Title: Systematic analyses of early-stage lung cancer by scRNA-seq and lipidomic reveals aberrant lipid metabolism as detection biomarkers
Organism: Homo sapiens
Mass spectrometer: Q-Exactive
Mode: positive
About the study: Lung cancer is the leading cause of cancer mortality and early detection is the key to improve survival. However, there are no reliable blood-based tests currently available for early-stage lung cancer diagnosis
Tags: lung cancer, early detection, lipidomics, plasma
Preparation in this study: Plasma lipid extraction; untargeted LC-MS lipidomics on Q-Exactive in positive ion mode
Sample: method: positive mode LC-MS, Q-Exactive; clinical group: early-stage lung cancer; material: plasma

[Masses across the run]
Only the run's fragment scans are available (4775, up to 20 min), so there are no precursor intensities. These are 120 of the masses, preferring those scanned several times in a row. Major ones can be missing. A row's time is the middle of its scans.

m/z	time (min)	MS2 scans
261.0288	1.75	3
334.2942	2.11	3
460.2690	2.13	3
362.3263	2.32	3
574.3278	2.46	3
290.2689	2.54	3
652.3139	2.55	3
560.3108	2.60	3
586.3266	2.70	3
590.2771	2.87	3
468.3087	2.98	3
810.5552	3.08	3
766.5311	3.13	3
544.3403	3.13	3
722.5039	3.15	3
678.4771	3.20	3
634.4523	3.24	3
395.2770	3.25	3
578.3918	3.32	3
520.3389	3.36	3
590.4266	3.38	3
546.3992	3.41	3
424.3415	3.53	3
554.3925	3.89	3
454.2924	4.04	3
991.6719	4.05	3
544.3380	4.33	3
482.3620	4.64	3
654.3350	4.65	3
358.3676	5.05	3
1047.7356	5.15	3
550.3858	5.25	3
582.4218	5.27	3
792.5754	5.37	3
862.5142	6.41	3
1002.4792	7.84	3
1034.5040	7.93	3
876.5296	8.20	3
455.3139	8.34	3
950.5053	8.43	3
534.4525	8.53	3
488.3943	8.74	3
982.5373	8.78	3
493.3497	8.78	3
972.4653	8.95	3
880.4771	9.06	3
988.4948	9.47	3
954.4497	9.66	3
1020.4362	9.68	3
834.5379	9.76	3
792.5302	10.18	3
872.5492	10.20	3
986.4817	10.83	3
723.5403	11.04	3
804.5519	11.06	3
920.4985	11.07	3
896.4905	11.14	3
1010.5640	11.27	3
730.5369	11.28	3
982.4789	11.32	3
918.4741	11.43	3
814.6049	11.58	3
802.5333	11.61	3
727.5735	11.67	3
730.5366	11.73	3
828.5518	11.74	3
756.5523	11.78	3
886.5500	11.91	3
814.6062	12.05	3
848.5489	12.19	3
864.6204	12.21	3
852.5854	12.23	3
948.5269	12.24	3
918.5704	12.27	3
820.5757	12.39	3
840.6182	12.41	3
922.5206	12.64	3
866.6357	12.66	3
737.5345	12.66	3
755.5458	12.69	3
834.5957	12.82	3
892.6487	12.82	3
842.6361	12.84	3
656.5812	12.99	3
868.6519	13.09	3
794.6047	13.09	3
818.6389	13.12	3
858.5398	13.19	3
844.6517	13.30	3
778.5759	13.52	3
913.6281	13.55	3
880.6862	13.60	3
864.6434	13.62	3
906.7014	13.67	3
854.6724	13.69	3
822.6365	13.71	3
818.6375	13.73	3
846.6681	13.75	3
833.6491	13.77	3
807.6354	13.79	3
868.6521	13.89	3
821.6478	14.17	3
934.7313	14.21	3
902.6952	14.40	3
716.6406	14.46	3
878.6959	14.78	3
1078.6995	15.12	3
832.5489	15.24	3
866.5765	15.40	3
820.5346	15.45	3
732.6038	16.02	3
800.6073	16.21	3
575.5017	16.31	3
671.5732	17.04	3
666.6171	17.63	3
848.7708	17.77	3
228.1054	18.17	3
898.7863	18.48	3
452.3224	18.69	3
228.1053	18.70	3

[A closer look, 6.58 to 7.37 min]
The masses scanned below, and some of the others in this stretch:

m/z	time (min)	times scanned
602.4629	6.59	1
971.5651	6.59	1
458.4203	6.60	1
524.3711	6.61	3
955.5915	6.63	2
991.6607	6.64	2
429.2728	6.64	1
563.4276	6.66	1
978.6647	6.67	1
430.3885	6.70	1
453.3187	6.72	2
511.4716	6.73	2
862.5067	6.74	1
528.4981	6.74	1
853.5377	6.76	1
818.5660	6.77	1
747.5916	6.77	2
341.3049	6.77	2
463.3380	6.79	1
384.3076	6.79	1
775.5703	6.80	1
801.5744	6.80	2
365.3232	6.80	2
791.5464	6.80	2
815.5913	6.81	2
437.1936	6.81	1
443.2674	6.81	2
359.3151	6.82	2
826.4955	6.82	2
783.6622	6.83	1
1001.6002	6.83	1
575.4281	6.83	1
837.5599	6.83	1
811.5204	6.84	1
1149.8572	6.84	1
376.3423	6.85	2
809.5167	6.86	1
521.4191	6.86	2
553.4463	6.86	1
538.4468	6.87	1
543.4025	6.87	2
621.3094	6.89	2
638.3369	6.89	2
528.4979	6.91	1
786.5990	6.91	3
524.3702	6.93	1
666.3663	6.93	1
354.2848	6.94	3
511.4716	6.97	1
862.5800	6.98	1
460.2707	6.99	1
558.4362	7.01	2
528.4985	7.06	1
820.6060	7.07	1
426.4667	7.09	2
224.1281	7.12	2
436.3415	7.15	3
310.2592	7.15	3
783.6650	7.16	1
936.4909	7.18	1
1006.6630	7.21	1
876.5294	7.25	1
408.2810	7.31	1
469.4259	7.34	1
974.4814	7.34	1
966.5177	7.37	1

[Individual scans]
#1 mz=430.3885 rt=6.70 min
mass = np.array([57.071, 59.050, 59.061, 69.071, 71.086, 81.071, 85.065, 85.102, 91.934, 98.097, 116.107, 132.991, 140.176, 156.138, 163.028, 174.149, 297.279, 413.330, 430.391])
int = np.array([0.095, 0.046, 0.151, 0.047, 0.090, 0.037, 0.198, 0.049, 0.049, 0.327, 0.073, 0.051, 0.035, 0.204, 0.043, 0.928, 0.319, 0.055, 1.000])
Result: Ion C25H52NO4+, likely [M+H]+ of C25H51NO4; structure open. Likely class: Fatty Acyls.
Peak assignments: 430.391 = C25H52NO4+ (precursor); 297.279 = C19H37O2+ (C6H15NO2 lost); 174.149 = C9H20NO2+; 156.138 = C9H18NO+; 116.107 = C6H14NO+; 98.097 = C6H12N+; 85.102 = C6H13+; 85.065 = C5H9O+; 81.071 = C6H9+; 71.086 = C5H11+; 69.071 = C5H9+; 59.050 = C3H7O+; 57.071 = C4H9+
Ranked candidates for C25H51NO4 [M+H]+: CCCCCCCCCCCCCCCC(=O)OC(C)CN(CC(C)O)CC(C)O (in silico), p=0.19; not listed, p=0.81

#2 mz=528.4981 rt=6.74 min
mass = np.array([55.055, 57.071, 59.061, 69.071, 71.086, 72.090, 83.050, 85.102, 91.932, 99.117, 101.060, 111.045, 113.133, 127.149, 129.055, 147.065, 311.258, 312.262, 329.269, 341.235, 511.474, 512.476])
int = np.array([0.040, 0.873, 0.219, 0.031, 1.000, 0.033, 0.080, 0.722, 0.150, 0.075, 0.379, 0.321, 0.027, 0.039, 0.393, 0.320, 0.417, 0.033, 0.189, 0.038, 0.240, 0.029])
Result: Ion C32H66NO4+, likely [M+NH4]+ of C32H62O4; structure open.
Peak assignments: 511.474 = C32H63O4+ (NH3 lost); 329.269 = C19H37O4+ (C13H29N lost); 147.065 = C6H11O4+; 129.055 = C6H9O3+; 111.045 = C6H7O2+; 101.060 = C5H9O2+; 99.117 = C7H15+; 85.102 = C6H13+; 83.050 = C5H7O+; 71.086 = C5H11+; 57.071 = C4H9+
Ranked candidates for C32H62O4 [M+NH4]+: bis(11-methyldodecyl) hexanedioate, CC(C)CCCCCCCCCCOC(=O)CCCCC(=O)OCCCCCCCCCCC(C)C, p=0.23; ditridecyl hexanedioate, CCCCCCCCCCCCCOC(=O)CCCCC(=O)OCCCCCCCCCCCCC, p=0.06; bis(3-butylnonyl) hexanedioate, CCCCCCC(CCCC)CCOC(=O)CCCCC(=O)OCCC(CCCC)CCCCCC, p=0.05; not listed, p=0.66

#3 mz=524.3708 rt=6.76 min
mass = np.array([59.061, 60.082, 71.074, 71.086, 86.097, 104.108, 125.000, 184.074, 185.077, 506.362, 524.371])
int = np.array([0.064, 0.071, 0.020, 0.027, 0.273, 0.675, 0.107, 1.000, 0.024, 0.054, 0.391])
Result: [M+H]+ of LPC 18:0, C26H54NO7P (rule-based lipid annotation). Branching and the place of the chain on the backbone are not determined.
Peak assignments: 524.371 = C26H55NO7P+ (precursor); 506.362 = C26H53NO6P+ (H2O lost); 125.000 = C2H6O4P+; 104.108 = C5H14NO+; 86.097 = C5H12N+; 60.082 = C3H10N+

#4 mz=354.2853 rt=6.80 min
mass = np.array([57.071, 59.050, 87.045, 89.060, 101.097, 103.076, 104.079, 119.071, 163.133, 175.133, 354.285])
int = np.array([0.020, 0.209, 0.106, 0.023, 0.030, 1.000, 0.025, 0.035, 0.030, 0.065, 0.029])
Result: Ion C17H40NO6+, likely [M+NH4]+ of C17H36O6; structure open.
Peak assignments: 354.285 = C17H40NO6+ (precursor); 175.133 = C9H19O3+; 103.076 = C5H11O2+; 87.045 = C4H7O2+; 59.050 = C3H7O+
Ranked candidates for C17H36O6 [M+NH4]+: CCCCOCCOCCOCOCCOCCOCCCC, p=0.42; not listed, p=0.58

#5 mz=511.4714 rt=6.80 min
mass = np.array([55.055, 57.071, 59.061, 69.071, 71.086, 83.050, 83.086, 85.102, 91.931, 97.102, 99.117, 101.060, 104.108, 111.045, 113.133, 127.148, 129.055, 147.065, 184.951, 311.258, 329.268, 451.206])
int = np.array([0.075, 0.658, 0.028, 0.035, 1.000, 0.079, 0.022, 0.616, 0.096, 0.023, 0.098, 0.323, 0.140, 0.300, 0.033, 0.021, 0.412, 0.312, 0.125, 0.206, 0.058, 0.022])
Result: Composition C32H63O4+; not identified further. Likely class: Fatty Acyls.
Peak assignments: 329.268 = C19H37O4+ (C13H26 lost); 311.258 = C19H35O3+; 147.065 = C6H11O4+; 129.055 = C6H9O3+; 111.045 = C6H7O2+; 101.060 = C5H9O2+; 99.117 = C7H15+; 85.102 = C6H13+; 83.050 = C5H7O+; 71.086 = C5H11+; 57.071 = C4H9+; 55.055 = C4H7+

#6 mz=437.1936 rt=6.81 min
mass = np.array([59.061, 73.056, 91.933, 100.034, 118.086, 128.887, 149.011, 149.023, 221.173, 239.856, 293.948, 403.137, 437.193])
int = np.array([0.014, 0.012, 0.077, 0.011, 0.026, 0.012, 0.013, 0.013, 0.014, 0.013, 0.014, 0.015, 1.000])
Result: By mass alone: 118.086 C5H12NO2+, 59.061 C2H7N2+. No confident formula. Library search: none.

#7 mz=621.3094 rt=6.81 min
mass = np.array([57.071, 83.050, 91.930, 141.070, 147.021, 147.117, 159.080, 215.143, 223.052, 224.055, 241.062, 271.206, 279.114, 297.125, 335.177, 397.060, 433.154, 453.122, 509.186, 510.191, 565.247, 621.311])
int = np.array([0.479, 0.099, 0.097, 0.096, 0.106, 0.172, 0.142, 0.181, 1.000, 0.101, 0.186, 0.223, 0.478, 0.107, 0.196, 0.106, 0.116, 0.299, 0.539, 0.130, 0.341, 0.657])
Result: Composition C33H51O7P2+; not identified further.
Peak assignments: 621.311 = C33H51O7P2+ (precursor); 565.247 = C29H43O7P2+ (C4H8 lost); 509.186 = C25H35O7P2+ (C8H16 lost); 453.122 = C21H27O7P2+ (C12H24 lost); 433.154 = C19H31O7P2+ (C14H20 lost); 397.060 = C17H19O7P2+; 297.125 = C15H22O4P+; 271.206 = C19H27O+; 241.062 = C11H14O4P+; 215.143 = C15H19O+; 159.080 = C11H11O+; 147.117 = C11H15+; 147.021 = C5H8O3P+; 141.070 = C11H9+; 83.050 = C5H7O+; 57.071 = C4H9+

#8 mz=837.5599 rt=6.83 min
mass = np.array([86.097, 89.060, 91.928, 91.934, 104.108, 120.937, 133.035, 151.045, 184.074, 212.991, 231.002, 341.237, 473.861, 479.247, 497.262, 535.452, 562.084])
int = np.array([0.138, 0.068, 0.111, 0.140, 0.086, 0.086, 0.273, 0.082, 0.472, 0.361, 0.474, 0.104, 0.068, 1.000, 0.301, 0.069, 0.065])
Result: By mass alone: 104.108 C5H14NO+, 89.060 C4H9O2+, 86.097 C5H12N+. No confident formula. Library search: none.

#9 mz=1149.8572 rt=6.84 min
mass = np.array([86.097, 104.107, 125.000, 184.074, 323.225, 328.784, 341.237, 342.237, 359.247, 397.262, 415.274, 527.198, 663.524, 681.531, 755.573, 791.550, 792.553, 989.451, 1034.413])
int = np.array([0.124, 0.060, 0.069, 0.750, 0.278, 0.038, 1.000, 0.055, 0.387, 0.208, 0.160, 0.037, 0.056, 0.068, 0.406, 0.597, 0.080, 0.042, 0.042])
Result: By mass alone: 104.107 C5H14NO+, 86.097 C5H12N+. No confident formula. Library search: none.

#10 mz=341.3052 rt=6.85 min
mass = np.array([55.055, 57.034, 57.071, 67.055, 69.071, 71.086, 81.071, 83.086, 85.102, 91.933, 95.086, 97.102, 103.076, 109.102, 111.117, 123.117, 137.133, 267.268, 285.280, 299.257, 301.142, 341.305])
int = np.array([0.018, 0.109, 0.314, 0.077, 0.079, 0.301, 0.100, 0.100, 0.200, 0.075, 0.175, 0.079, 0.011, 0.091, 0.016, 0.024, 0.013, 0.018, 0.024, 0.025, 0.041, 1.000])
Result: Composition C21H41O3+; not identified further. May be an in-source fragment.
Peak assignments: 341.305 = C21H41O3+ (precursor); 299.257 = C18H35O3+ (C3H6 lost); 285.280 = C18H37O2+ (C3H4O lost); 267.268 = C18H35O+ (C3H6O2 lost); 137.133 = C10H17+; 123.117 = C9H15+; 111.117 = C8H15+; 109.102 = C8H13+; 97.102 = C7H13+; 95.086 = C7H11+; 85.102 = C6H13+; 83.086 = C6H11+; 81.071 = C6H9+; 71.086 = C5H11+; 69.071 = C5H9+; 67.055 = C5H7+; 57.071 = C4H9+; 57.034 = C3H5O+; 55.055 = C4H7+

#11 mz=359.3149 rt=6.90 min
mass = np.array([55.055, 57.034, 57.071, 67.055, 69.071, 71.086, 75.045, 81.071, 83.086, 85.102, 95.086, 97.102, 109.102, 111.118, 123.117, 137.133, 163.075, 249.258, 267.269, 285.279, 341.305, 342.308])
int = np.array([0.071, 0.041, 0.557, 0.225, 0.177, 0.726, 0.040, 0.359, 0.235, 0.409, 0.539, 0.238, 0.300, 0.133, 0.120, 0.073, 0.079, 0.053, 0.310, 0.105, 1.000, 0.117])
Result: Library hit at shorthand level: MG 18:0 | C21H42O4 | [M+H]+.
Peak assignments: 341.305 = C21H41O3+ (H2O lost); 285.279 = C18H37O2+ (C3H6O2 lost); 267.269 = C18H35O+ (C3H8O3 lost); 249.258 = C18H33+; 137.133 = C10H17+; 123.117 = C9H15+; 111.118 = C8H15+; 109.102 = C8H13+; 97.102 = C7H13+; 95.086 = C7H11+; 85.102 = C6H13+; 83.086 = C6H11+; 81.071 = C6H9+; 75.045 = C3H7O2+; 71.086 = C5H11+; 69.071 = C5H9+; 67.055 = C5H7+; 57.071 = C4H9+; 57.034 = C3H5O+; 55.055 = C4H7+

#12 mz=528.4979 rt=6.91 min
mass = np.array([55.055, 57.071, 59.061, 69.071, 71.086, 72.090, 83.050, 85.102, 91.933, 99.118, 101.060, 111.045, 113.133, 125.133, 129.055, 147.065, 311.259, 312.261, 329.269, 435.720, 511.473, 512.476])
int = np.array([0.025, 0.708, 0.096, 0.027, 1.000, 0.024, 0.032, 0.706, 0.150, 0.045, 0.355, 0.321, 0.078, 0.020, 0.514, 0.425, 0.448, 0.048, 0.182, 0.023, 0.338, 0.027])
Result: Ion C32H66NO4+, likely [M+NH4]+ of C32H62O4; structure open. Likely class: Fatty Acyls.
Peak assignments: 511.473 = C32H63O4+ (NH3 lost); 329.269 = C19H37O4+ (C13H29N lost); 147.065 = C6H11O4+; 129.055 = C6H9O3+; 113.133 = C8H17+; 111.045 = C6H7O2+; 101.060 = C5H9O2+; 99.118 = C7H15+; 85.102 = C6H13+; 71.086 = C5H11+; 57.071 = C4H9+
Ranked candidates for C32H62O4 [M+NH4]+: bis(11-methyldodecyl) hexanedioate, CC(C)CCCCCCCCCCOC(=O)CCCCC(=O)OCCCCCCCCCCC(C)C, p=0.23; ditridecyl hexanedioate, CCCCCCCCCCCCCOC(=O)CCCCC(=O)OCCCCCCCCCCCCC, p=0.06; bis(3-butylnonyl) hexanedioate, CCCCCCC(CCCC)CCOC(=O)CCCCC(=O)OCCC(CCCC)CCCCCC, p=0.05; not listed, p=0.66

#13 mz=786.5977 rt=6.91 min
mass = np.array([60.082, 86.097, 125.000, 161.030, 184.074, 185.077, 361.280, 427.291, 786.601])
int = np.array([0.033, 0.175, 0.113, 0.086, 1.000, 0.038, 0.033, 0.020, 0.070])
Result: Lipid: PC 36:2 (C44H84NO8P, [M+H]+).
Peak assignments: 786.601 = C44H85NO8P+ (precursor); 125.000 = C2H6O4P+; 86.097 = C5H12N+

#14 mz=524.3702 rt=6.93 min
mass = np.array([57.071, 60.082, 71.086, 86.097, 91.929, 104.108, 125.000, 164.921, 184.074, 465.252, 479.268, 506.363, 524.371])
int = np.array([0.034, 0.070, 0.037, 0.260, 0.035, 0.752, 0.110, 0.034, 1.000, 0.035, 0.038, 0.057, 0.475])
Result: Level 3: LPC 18:0 | C26H54NO7P | [M+H]+. The spectrum gives chain length, not branching or attachment site.
Peak assignments: 524.371 = C26H55NO7P+ (precursor); 506.363 = C26H53NO6P+ (H2O lost); 125.000 = C2H6O4P+; 104.108 = C5H14NO+; 86.097 = C5H12N+; 60.082 = C3H10N+

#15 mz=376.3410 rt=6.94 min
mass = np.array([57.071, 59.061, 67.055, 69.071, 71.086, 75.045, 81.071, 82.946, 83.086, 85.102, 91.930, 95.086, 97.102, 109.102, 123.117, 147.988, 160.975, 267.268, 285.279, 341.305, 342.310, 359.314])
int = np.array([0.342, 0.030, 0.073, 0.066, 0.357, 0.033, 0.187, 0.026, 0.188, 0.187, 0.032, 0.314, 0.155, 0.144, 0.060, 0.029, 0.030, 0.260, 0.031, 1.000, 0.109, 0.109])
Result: Comes out with scan 11, and the two masses fit one molecule, C21H42O4, as [M+H]+ there and [M+NH4]+ here. Level 3: C21H42O4 | [M+NH4]+ | MG 18:0 or isomer.
Peak assignments: 341.305 = C21H41O3+ (H2O + NH3 lost); 285.279 = C18H37O2+ (C3H9NO2 lost); 123.117 = C9H15+; 109.102 = C8H13+; 97.102 = C7H13+; 95.086 = C7H11+; 85.102 = C6H13+; 83.086 = C6H11+; 81.071 = C6H9+; 71.086 = C5H11+

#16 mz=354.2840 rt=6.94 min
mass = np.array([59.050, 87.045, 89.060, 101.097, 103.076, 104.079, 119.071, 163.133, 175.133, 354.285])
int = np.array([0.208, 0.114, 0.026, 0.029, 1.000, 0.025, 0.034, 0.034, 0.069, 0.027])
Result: Ion C17H40NO6+, likely [M+NH4]+ of C17H36O6; structure open.
Peak assignments: 354.285 = C17H40NO6+ (precursor); 175.133 = C9H19O3+; 103.076 = C5H11O2+; 87.045 = C4H7O2+; 59.050 = C3H7O+
Ranked candidates for C17H36O6 [M+NH4]+: CCCCOCCOCCOCOCCOCCOCCCC, p=0.42; not listed, p=0.58

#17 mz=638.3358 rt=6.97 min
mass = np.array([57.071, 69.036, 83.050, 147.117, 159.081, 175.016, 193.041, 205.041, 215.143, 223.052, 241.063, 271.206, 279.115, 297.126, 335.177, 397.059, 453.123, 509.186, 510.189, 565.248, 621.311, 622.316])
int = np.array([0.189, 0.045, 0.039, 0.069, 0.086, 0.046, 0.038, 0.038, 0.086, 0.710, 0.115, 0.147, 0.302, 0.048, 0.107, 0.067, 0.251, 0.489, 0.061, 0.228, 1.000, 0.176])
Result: [M+NH4]+ of C33H50O7P2; best candidate, uncertain: CC(C)(C)c1ccc(OP2OCC3(CO2)COP(=O)(Oc2ccc(C(C)(C)C)cc2C(C)(C)C)OC3)c(C(C)(C)C)c1.
Peak assignments: 621.311 = C33H51O7P2+ (NH3 lost); 565.248 = C29H43O7P2+ (C4H11N lost); 509.186 = C25H35O7P2+ (C8H19N lost); 453.123 = C21H27O7P2+ (C12H27N lost); 397.059 = C17H19O7P2+; 297.126 = C15H22O4P+; 271.206 = C19H27O+; 241.063 = C11H14O4P+; 215.143 = C15H19O+; 175.016 = C6H8O4P+; 159.081 = C11H11O+; 147.117 = C11H15+; 57.071 = C4H9+
Ranked candidates for C33H50O7P2 [M+NH4]+: CC(C)(C)c1ccc(OP2OCC3(CO2)COP(=O)(Oc2ccc(C(C)(C)C)cc2C(C)(C)C)OC3)c(C(C)(C)C)c1, p=0.55; not listed, p=0.45

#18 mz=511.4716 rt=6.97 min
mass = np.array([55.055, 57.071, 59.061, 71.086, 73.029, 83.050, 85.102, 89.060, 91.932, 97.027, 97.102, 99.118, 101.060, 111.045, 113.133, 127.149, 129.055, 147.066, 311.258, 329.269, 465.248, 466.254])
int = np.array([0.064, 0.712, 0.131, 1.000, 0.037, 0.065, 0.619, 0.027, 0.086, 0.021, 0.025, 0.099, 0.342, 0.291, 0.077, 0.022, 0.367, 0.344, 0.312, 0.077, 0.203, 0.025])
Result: Composition C32H63O4+; not identified further.
Peak assignments: 329.269 = C19H37O4+ (C13H26 lost); 311.258 = C19H35O3+; 147.066 = C6H11O4+; 129.055 = C6H9O3+; 113.133 = C8H17+; 111.045 = C6H7O2+; 101.060 = C5H9O2+; 99.118 = C7H15+; 85.102 = C6H13+; 83.050 = C5H7O+; 71.086 = C5H11+; 57.071 = C4H9+; 55.055 = C4H7+

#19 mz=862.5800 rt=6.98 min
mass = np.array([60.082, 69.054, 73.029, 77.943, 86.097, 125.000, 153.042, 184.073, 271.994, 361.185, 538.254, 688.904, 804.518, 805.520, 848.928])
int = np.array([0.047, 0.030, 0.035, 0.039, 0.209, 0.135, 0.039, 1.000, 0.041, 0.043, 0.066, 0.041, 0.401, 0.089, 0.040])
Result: Ion C45H85NO12P+, likely [M+H]+ of C45H84NO12P; structure open.
Peak assignments: 125.000 = C2H6O4P+; 86.097 = C5H12N+; 60.082 = C3H10N+

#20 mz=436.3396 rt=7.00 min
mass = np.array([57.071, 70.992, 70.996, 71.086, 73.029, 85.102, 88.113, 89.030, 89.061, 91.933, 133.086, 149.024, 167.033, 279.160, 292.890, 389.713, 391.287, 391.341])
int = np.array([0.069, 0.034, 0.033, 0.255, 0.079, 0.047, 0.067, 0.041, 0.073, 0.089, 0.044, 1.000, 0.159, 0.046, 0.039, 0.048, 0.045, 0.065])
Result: Composition C26H46NO4+; not identified further.
Peak assignments: 391.287 = C24H39O4+ (C2H7N lost); 279.160 = C16H23O4+ (C10H23N lost); 167.033 = C8H7O4+; 149.024 = C8H5O3+; 85.102 = C6H13+; 73.029 = C3H5O2+; 71.086 = C5H11+; 57.071 = C4H9+

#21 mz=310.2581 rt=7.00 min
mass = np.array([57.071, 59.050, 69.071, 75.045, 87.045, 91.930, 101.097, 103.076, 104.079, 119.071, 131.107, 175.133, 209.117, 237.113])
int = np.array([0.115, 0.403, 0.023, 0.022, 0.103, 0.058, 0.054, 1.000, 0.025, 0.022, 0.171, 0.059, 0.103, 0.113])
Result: Ion C15H36NO5+, likely [M+NH4]+ of C15H32O5; structure open. Likely class: Organooxygen compounds.
Peak assignments: 131.107 = C7H15O2+; 103.076 = C5H11O2+; 101.097 = C6H13O+; 87.045 = C4H7O2+; 59.050 = C3H7O+; 57.071 = C4H9+
Ranked candidates for C15H32O5 [M+NH4]+: CCCCOCCOCCOCOCCOCCCC (in silico), p=0.19; not listed, p=0.81

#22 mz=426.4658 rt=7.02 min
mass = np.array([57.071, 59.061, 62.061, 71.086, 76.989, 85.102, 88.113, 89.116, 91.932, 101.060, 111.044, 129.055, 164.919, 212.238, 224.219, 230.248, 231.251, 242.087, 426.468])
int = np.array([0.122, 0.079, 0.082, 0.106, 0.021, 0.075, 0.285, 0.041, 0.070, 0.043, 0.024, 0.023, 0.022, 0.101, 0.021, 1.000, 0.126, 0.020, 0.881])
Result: Composition C28H60NO+; not identified further.
Peak assignments: 426.468 = C28H60NO+ (precursor); 230.248 = C14H32NO+ (C14H28 lost); 212.238 = C14H30N+; 88.113 = C5H14N+; 85.102 = C6H13+; 71.086 = C5H11+; 62.061 = C2H8NO+; 57.071 = C4H9+

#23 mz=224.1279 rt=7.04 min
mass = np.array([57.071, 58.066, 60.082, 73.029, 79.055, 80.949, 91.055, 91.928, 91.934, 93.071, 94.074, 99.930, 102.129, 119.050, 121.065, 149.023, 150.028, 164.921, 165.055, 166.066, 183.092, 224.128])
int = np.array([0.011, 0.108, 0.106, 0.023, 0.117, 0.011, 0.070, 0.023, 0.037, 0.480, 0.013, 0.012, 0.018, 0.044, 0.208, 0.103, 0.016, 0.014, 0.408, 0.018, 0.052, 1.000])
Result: Composition C12H18NO3+; not identified further.
Peak assignments: 224.128 = C12H18NO3+ (precursor); 165.055 = C9H9O3+ (C3H9N lost); 121.065 = C8H9O+ (C4H9NO2 lost); 119.050 = C8H7O+ (C4H11NO2 lost); 93.071 = C7H9+ (C5H9NO3 lost); 91.055 = C7H7+ (C5H11NO3 lost); 79.055 = C6H7+ (C6H11NO3 lost); 73.029 = C3H5O2+ (C9H13NO lost); 60.082 = C3H10N+ (C9H8O3 lost); 58.066 = C3H8N+ (C9H10O3 lost)

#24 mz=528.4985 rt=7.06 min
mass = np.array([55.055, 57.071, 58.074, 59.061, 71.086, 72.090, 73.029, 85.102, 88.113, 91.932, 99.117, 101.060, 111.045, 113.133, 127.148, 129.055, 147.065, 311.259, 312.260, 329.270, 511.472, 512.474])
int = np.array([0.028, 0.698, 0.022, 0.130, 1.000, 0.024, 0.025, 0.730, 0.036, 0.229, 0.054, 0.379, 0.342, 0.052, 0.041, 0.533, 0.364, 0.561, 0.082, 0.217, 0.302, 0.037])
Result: Ion C32H66NO4+, likely [M+NH4]+ of C32H62O4; structure open.
Peak assignments: 511.472 = C32H63O4+ (NH3 lost); 329.270 = C19H37O4+ (C13H29N lost); 147.065 = C6H11O4+; 129.055 = C6H9O3+; 127.148 = C9H19+; 113.133 = C8H17+; 111.045 = C6H7O2+; 101.060 = C5H9O2+; 99.117 = C7H15+; 85.102 = C6H13+; 71.086 = C5H11+; 57.071 = C4H9+
Ranked candidates for C32H62O4 [M+NH4]+: bis(11-methyldodecyl) hexanedioate, CC(C)CCCCCCCCCCOC(=O)CCCCC(=O)OCCCCCCCCCCC(C)C, p=0.23; ditridecyl hexanedioate, CCCCCCCCCCCCCOC(=O)CCCCC(=O)OCCCCCCCCCCCCC, p=0.06; bis(3-butylnonyl) hexanedioate, CCCCCCC(CCCC)CCOC(=O)CCCCC(=O)OCCC(CCCC)CCCCCC, p=0.05; not listed, p=0.66

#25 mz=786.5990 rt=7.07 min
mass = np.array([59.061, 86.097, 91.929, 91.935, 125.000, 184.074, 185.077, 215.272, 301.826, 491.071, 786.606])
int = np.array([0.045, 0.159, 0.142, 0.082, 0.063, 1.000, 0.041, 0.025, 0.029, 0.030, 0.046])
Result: Fragments are those of a phosphatidylcholine. Mass fits PC 36:2, C44H84NO8P, as [M+H]+.
Peak assignments: 786.606 = C44H85NO8P+ (precursor); 125.000 = C2H6O4P+; 86.097 = C5H12N+

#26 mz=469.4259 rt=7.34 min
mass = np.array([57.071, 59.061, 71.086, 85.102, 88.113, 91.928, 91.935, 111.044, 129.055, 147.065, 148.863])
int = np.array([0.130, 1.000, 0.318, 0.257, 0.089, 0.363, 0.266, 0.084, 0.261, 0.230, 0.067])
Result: By mass alone: 88.113 C5H14N+, 85.102 C6H13+, 71.086 C5H11+, 59.061 C2H7N2+, 57.071 C4H9+. No confident formula. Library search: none.

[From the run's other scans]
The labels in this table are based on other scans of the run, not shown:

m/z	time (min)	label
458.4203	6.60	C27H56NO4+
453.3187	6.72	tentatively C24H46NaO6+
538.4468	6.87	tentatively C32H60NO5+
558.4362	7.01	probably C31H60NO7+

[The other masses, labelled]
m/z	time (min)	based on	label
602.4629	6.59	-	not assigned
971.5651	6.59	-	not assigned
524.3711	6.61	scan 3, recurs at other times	LPC 18:0, C26H54NO7P [M+H]+ (perhaps background, or a peak's tail)
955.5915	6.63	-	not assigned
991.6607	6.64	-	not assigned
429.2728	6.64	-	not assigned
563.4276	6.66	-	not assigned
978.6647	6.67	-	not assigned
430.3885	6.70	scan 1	probably C25H51NO4 [M+H]+
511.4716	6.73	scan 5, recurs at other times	C32H63O4+ (perhaps background, or a peak's tail)
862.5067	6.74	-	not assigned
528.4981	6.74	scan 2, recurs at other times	probably C32H62O4 [M+NH4]+ (perhaps background, or a peak's tail)
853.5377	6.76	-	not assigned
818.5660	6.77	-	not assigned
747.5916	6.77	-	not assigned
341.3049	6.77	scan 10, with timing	probably [M+H-H2O]+ of the molecule that gives 359.3151 (putatively MG 18:0)
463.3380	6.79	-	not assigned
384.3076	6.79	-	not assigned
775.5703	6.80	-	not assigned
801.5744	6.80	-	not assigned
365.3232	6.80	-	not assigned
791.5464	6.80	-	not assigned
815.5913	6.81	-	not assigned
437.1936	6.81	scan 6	not assigned
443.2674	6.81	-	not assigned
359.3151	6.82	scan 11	putatively MG 18:0, C21H42O4 [M+H]+
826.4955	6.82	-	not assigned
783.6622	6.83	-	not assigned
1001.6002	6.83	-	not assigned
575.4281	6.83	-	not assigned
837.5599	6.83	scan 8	not assigned
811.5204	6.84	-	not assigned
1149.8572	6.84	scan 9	not assigned
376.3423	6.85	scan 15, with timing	probably [M+NH4]+ of the molecule that gives 359.3151 (putatively MG 18:0)
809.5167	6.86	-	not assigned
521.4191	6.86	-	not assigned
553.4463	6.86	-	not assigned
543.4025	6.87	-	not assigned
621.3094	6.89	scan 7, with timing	probably [M+H]+ of the molecule that gives 638.3369 (C33H50O7P2), usually a lab contaminant
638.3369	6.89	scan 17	tentatively CC(C)(C)c1ccc(OP2OCC3(CO2)COP(=O)(Oc2ccc(C(C)(C)C)cc2C(C)(C)C)OC3)c(C(C)(C)C)c1, C33H50O7P2 [M+NH4]+, usually a lab contaminant
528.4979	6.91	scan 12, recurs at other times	probably C32H62O4 [M+NH4]+ (perhaps background, or a peak's tail)
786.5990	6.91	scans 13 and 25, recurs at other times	PC 36:2, C44H84NO8P [M+H]+ (perhaps background, or a peak's tail)
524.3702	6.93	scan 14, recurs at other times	LPC 18:0, C26H54NO7P [M+H]+ (perhaps background, or a peak's tail)
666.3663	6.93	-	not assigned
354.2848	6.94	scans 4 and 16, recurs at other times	probably C17H36O6 [M+NH4]+ (perhaps background, or a peak's tail)
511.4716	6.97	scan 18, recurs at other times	C32H63O4+ (perhaps background, or a peak's tail)
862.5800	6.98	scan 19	probably C45H84NO12P [M+H]+
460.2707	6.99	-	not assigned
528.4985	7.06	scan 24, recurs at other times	probably C32H62O4 [M+NH4]+ (perhaps background, or a peak's tail)
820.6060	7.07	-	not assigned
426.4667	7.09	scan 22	C28H60NO+
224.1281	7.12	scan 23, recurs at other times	C12H18NO3+ (perhaps background, or a peak's tail)
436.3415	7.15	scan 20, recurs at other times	C26H46NO4+ (perhaps background, or a peak's tail)
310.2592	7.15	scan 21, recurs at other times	probably C15H32O5 [M+NH4]+ (perhaps background, or a peak's tail)
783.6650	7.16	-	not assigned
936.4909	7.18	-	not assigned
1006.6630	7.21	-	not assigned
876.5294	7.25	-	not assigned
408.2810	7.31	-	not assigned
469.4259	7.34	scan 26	not assigned
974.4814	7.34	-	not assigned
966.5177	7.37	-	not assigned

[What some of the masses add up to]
- At 6.82 min, 3 masses probably come from one molecule, putatively MG 18:0 (C21H42O4): 359.3151 [M+H]+, 376.3423 [M+NH4]+ and 341.3049 [M+H-H2O]+.
- At 6.89 min, 2 masses probably come from one molecule, tentatively CC(C)(C)c1ccc(OP2OCC3(CO2)COP(=O)(Oc2ccc(C(C)(C)C)cc2C(C)(C)C)OC3)c(C(C)(C)C)c1 (C33H50O7P2), usually a lab contaminant: 638.3369 [M+NH4]+ and 621.3094 [M+H]+.